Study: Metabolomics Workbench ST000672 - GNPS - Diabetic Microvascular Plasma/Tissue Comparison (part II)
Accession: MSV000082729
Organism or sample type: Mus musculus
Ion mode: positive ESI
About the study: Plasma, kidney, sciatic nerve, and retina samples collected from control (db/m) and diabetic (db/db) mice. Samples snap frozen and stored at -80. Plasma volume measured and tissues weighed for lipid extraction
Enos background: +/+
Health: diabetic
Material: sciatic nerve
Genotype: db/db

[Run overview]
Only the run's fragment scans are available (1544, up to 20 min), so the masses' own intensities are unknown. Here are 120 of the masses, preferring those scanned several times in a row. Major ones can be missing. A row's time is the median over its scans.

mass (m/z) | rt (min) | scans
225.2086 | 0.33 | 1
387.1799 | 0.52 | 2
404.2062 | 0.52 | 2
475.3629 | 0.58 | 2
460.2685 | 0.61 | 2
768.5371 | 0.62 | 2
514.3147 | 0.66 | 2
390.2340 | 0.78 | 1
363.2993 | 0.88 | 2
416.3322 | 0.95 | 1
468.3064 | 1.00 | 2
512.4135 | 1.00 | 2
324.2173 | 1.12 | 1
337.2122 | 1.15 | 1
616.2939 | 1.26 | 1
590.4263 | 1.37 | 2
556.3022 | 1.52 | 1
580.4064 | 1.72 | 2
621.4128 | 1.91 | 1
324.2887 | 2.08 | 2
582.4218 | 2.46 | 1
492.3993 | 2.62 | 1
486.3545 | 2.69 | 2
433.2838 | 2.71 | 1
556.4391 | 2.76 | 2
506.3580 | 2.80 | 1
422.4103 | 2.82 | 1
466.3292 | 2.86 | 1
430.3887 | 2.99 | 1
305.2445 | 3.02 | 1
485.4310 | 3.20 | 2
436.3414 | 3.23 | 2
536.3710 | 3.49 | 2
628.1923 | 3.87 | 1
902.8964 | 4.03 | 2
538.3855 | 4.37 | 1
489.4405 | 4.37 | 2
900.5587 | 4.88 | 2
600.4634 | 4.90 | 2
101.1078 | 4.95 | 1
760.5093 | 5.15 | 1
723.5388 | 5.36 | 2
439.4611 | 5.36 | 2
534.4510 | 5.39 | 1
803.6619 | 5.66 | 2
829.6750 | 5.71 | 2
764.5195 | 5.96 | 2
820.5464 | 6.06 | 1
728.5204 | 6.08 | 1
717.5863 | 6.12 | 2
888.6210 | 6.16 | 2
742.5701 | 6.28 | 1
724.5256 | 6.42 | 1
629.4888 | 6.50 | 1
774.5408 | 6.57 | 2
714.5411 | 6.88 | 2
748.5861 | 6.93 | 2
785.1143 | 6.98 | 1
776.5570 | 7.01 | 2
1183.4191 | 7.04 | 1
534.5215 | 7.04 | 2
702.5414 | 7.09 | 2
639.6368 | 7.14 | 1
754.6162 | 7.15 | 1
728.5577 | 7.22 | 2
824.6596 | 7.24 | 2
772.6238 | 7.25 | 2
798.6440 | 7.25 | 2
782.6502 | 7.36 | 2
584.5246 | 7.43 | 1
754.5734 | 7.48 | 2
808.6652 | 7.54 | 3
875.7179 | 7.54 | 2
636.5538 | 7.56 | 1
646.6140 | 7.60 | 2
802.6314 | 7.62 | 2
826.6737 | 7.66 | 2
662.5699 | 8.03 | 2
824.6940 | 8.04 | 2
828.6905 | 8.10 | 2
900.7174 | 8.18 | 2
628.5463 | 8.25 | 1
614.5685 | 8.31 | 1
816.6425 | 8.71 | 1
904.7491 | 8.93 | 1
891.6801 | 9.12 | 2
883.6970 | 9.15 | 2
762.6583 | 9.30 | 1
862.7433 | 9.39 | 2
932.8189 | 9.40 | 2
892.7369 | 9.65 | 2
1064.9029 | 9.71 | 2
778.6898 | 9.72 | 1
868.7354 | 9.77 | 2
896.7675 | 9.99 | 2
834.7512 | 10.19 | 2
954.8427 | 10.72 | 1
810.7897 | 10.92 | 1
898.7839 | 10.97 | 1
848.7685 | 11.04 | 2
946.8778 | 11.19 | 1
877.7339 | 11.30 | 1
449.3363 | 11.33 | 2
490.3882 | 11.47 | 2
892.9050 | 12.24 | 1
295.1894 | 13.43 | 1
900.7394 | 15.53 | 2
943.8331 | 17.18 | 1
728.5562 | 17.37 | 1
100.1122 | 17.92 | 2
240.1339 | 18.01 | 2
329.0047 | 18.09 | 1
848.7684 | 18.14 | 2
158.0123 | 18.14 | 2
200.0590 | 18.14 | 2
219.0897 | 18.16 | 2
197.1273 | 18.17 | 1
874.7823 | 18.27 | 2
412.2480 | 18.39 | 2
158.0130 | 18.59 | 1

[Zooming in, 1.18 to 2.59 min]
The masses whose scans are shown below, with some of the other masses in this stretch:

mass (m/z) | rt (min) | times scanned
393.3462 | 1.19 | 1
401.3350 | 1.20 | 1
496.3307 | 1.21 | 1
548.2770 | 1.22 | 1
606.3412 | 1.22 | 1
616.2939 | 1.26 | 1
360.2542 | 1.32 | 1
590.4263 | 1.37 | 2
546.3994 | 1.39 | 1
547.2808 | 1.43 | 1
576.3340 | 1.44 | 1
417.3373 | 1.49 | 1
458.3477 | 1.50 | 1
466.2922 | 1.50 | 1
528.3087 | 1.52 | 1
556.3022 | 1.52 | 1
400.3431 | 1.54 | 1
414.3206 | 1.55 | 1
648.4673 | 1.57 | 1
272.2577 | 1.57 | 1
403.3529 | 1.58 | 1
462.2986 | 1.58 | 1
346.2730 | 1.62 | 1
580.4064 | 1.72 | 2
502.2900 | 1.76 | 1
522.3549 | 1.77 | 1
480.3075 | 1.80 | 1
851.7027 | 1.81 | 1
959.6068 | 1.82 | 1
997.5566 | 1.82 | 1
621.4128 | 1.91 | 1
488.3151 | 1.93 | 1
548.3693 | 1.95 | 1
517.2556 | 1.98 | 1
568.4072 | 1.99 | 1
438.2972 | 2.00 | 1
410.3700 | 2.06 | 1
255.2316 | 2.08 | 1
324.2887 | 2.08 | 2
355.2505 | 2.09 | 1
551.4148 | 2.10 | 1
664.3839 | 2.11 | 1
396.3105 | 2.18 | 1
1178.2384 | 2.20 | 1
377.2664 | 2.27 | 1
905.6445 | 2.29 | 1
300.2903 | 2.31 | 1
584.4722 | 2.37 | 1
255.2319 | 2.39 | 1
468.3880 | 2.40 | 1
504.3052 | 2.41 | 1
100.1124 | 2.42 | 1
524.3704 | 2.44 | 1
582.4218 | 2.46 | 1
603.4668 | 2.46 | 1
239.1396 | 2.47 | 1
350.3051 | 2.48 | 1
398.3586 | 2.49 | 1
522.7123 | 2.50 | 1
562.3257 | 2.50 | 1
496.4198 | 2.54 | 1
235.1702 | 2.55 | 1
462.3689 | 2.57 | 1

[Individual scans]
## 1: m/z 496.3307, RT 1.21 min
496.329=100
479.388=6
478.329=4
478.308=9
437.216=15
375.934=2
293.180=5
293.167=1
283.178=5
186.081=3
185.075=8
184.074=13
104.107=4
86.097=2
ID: Small ions: 104.107 C5H14NO+, 86.097 C5H12N+. No confident formula. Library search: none.

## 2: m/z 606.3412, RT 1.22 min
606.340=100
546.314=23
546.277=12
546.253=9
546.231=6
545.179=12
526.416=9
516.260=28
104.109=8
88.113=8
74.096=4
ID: Small ions: 88.113 C5H14N+, 74.096 C4H12N+. No confident formula. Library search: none.

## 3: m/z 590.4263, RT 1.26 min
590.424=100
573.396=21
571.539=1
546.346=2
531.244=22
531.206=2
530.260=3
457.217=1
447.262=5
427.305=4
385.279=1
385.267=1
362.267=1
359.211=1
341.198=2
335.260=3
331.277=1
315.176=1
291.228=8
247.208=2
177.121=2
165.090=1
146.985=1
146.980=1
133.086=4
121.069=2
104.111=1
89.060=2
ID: Composition C31H60NO9+; not identified further. This scan alone may not settle the call.

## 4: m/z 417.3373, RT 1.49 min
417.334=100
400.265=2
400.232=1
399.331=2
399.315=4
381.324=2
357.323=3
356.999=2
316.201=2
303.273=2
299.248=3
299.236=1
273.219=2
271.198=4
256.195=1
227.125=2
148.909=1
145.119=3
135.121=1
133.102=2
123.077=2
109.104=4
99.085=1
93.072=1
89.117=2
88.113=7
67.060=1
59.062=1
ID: Best ion formula, uncertain: C27H45O3+. This scan alone may not settle the call.

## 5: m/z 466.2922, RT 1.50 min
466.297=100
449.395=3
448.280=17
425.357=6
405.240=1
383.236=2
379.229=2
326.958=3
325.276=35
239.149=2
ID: [M+H]+ of LPE 17:1, C22H44NO7P (rule-based lipid annotation). Double-bond position and branching are not determined.
Assigned peaks: m/z 466.297 C22H45NO7P+ (precursor) | m/z 448.280 C22H43NO6P+ loss of H2O | m/z 405.240 C20H38O6P+ loss of C2H7NO | m/z 383.236 C21H36O4P+

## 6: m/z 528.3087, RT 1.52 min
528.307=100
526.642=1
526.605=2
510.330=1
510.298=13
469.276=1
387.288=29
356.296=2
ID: lysophosphatidylethanolamine; LPE 22:5; C27H46NO7P; [M+H]+.
Assigned peaks: m/z 528.307 C27H47NO7P+ (precursor) | m/z 510.298 C27H45NO6P+ loss of H2O | m/z 387.288 C25H39O3+ | m/z 356.296 C24H38NO+

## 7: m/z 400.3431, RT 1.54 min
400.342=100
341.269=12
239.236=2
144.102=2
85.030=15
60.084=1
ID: [M]+ of CAR 16:0, C23H46NO4; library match, given at the level the spectrum supports. Branching and the place of the chain on the backbone are not determined. Belongs to acylcarnitine.
Assigned peaks: m/z 400.342 C23H46NO4+ (precursor) | m/z 341.269 C20H37O4+ loss of C3H9N | m/z 239.236 C16H31O+ | m/z 144.102 C7H14NO2+

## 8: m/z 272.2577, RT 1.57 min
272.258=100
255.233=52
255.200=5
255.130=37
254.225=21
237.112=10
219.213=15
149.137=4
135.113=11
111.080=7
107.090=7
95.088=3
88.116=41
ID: Composition C16H34NO2+; not identified further.

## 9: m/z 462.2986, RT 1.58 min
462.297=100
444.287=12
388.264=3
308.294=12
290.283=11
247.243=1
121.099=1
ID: C30H40NO3+ fits the precursor's mass; [M+H]+ of C30H39NO3. Structure not assigned.
Assigned peaks: m/z 462.297 C30H40NO3+ (precursor) | m/z 444.287 C30H38NO2+ loss of H2O | m/z 388.264 C27H34NO+ loss of C3H6O2 | m/z 247.243 C18H31+

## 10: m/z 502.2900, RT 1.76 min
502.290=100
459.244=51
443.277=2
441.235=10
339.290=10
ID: Lipid LPE 18:1 (C23H46NO7P, [M+Na]+), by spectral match. Compound class: lysophosphatidylethanolamine.
Assigned peaks: m/z 502.290 C23H46NNaO7P+ (precursor) | m/z 441.235 C21H39NaO6P+ loss of C2H7NO | m/z 339.290 C21H39O3+

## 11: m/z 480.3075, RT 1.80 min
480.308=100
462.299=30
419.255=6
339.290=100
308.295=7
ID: Appears at about the same time as scan 10, and together they fit one molecule, C23H46NO7P, as [M+Na]+ there and [M+H]+ here. Lipid: LPE 18:1 (C23H46NO7P, [M+H]+).
Assigned peaks: m/z 480.308 C23H47NO7P+ (precursor) | m/z 462.299 C23H45NO6P+ loss of H2O | m/z 419.255 C21H40O6P+ loss of C2H7NO | m/z 339.290 C21H39O3+ | m/z 308.295 C20H38NO+

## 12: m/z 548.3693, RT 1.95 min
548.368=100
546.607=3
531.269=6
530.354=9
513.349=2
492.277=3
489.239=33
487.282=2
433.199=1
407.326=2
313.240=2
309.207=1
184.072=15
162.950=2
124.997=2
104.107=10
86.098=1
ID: LPC 20:2, C28H54NO7P, [M+H]+; lysophosphatidylcholine by its class-specific fragments. The chain is known only by its carbons and double bonds.
Assigned peaks: m/z 548.368 C28H55NO7P+ (precursor) | m/z 407.326 C22H48O4P+ | m/z 184.072 C5H15NO4P+ | m/z 104.107 C5H14NO+

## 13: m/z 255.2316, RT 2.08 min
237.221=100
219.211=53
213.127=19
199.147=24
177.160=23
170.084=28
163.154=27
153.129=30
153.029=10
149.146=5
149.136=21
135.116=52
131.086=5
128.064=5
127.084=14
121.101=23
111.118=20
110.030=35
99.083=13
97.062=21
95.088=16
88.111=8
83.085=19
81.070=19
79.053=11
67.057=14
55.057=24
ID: Mass differences fit H2O to 237.221, 2 H2O to 219.211. Candidate ion formulas, none certain: C16H31O2+ 0.79. If C16H31O2+: assigned product ions: 237.221 C16H29O+, 219.211 C16H27+, 135.116 C10H15+, 121.101 C9H13+, 83.085 C6H11+, 81.070 C6H9+. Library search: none.

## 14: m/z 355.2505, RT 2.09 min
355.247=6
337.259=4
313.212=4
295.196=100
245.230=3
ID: Candidate ion formulas, none certain: C18H35N4OS+ 0.10. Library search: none.

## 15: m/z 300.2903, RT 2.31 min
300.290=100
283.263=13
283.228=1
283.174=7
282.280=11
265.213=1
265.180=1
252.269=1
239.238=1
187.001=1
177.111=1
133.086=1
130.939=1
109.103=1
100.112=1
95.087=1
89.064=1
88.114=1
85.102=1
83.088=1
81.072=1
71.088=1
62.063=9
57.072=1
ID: C18H38NO2+; most likely C18H37NO2 as [M+H]+. No structure assigned. Confidence 0.97. Class: Organonitrogen compounds.
Assigned peaks: m/z 300.290 C18H38NO2+ (precursor) | m/z 283.263 C18H35O2+ loss of NH3 | m/z 282.280 C18H36NO+ loss of H2O | m/z 252.269 C17H34N+ loss of CH4O2 | m/z 239.238 C16H31O+ loss of C2H7NO | m/z 100.112 C6H14N+ | m/z 95.087 C7H11+

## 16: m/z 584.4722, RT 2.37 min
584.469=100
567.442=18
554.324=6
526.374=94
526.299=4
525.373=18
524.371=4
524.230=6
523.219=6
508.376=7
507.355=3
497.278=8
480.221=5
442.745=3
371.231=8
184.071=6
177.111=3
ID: Best ion formula, uncertain: C30H66NO9+. The call may need more than this one scan.

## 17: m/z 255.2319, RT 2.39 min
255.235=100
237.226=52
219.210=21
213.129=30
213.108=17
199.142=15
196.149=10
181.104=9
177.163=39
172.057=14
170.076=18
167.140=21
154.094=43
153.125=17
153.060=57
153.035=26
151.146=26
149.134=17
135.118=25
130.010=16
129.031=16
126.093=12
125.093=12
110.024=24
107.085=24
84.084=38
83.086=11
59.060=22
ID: Small ions: 83.086 C6H11+. No confident formula. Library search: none.

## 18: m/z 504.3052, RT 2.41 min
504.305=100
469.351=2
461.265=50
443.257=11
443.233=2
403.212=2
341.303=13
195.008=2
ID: Lipid LPE 18:0 (C23H48NO7P, [M+Na]+), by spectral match. Branching and the place of the chain on the backbone are not determined. Belongs to lysophosphatidylethanolamine.
Assigned peaks: m/z 504.305 C23H48NNaO7P+ (precursor) | m/z 461.265 C21H43NaO7P+ loss of C2H5N | m/z 341.303 C21H41O3+

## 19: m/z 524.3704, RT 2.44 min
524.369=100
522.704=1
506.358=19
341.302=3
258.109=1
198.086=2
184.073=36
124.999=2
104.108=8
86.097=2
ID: lysophosphatidylcholine; LPC 18:0; C26H54NO7P; [M+H]+.
Assigned peaks: m/z 524.369 C26H55NO7P+ (precursor) | m/z 506.358 C26H53NO6P+ loss of H2O | m/z 184.073 C5H15NO4P+ | m/z 124.999 C2H6O4P+ | m/z 104.108 C5H14NO+ | m/z 86.097 C5H12N+

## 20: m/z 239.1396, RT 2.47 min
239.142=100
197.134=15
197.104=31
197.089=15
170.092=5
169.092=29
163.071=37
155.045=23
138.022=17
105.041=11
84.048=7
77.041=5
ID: Small ions: 155.045 C6H7N2O3+. No confident formula. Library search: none.

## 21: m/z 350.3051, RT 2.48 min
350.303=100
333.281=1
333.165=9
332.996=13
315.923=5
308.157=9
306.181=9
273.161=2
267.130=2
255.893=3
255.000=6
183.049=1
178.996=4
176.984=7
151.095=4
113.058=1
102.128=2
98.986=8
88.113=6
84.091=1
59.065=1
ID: Best ion formula, uncertain: C22H40NO2+.

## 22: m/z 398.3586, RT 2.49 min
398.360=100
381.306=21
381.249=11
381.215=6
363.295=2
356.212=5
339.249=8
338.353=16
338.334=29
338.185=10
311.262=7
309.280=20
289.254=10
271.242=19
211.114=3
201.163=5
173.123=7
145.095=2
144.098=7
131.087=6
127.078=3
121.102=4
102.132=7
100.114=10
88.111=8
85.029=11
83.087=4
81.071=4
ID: Small ions: 121.102 C9H13+, 88.111 C5H14N+, 85.029 C4H5O2+, 81.071 C6H9+. No confident formula. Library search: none.

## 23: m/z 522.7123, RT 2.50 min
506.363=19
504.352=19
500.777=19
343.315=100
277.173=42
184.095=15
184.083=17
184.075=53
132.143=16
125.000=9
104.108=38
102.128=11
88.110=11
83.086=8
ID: Small ions: 104.108 C5H14NO+, 102.128 C6H16N+, 83.086 C6H11+. No confident formula. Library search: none.

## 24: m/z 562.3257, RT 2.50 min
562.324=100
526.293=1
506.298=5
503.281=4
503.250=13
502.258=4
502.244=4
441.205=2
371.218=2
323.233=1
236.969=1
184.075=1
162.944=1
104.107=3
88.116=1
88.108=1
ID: Appears at about the same time as scan 19, and together they fit one molecule, C26H54NO7P, as [M+H]+ there and [M+K]+ here. Probably LPC 18:0, C26H54NO7P, as [M+K]+. Another ion of the same compound would help confirm this. Confidence 0.78.
Assigned peaks: m/z 562.324 C26H54KNO7P+ (precursor) | m/z 506.298 C23H50KNO6P+ loss of C3H4O | m/z 503.250 C23H45KO7P+ loss of C3H9N | m/z 184.075 C12H10NO+ | m/z 104.107 C5H14NO+

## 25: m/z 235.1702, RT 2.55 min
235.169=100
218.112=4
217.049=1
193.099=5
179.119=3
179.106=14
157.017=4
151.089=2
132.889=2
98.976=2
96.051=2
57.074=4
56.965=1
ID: Best ion formula, uncertain: C15H23O2+. The call may need more than this one scan.

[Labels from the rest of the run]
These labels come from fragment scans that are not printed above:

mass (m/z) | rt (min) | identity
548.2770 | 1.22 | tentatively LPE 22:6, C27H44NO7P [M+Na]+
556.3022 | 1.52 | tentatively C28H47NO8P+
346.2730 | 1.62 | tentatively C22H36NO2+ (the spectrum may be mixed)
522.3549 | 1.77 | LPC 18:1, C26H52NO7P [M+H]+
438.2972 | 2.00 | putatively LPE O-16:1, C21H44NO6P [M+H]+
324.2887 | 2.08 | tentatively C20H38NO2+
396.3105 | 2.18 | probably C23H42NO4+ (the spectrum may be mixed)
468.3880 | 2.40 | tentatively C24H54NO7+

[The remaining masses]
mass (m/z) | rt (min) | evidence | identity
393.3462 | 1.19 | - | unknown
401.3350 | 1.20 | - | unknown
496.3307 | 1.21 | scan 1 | unknown
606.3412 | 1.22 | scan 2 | unknown
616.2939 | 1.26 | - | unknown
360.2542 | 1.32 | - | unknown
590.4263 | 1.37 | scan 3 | probably C31H60NO9+
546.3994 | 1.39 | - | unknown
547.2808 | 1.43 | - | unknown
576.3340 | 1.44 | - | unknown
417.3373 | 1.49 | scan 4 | tentatively C27H45O3+
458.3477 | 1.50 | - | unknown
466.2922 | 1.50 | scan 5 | LPE 17:1, C22H44NO7P [M+H]+
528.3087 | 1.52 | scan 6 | LPE 22:5, C27H46NO7P [M+H]+
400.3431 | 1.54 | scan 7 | putatively CAR 16:0, C23H46NO4 [M]+
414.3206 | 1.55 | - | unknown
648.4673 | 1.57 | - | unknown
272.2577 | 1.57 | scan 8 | probably C16H34NO2+
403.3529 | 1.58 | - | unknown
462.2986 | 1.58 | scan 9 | probably C30H39NO3 [M+H]+
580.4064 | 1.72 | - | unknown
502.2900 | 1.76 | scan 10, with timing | probably [M+Na]+ of the molecule that gives 480.3075 (LPE 18:1)
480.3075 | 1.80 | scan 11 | LPE 18:1, C23H46NO7P [M+H]+
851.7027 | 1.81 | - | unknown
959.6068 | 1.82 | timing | probably [2M+H]+ of the molecule that gives 480.3075 (LPE 18:1)
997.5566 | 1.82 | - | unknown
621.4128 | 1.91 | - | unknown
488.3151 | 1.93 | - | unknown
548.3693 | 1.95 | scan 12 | LPC 20:2, C28H54NO7P [M+H]+
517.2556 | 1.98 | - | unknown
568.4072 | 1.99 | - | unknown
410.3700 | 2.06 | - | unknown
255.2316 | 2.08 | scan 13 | unknown
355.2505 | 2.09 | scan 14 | unknown
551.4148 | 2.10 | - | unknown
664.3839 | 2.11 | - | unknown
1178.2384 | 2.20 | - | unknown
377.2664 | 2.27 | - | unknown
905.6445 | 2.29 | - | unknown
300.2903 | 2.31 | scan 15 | probably C18H37NO2 [M+H]+
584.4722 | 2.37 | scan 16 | tentatively C30H66NO9+
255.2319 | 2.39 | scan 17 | unknown
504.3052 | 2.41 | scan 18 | putatively LPE 18:0, C23H48NO7P [M+Na]+
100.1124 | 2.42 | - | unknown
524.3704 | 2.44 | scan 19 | LPC 18:0, C26H54NO7P [M+H]+
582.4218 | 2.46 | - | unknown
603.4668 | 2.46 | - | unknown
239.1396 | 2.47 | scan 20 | unknown
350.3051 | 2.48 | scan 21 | tentatively C22H40NO2+
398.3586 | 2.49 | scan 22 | unknown
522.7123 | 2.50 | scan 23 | unknown
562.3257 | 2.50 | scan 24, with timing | probably [M+K]+ of the molecule that gives 524.3704 (LPC 18:0)
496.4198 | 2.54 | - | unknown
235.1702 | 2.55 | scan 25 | tentatively C15H23O2+
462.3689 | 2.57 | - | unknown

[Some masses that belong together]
- At 1.80 min, 3 masses probably come from one molecule, LPE 18:1 (C23H46NO7P): 480.3075 [M+H]+, 502.2900 [M+Na]+ and 959.6068 [2M+H]+.
- At 2.44 min, 2 masses probably come from one molecule, LPC 18:0 (C26H54NO7P): 524.3704 [M+H]+ and 562.3257 [M+K]+.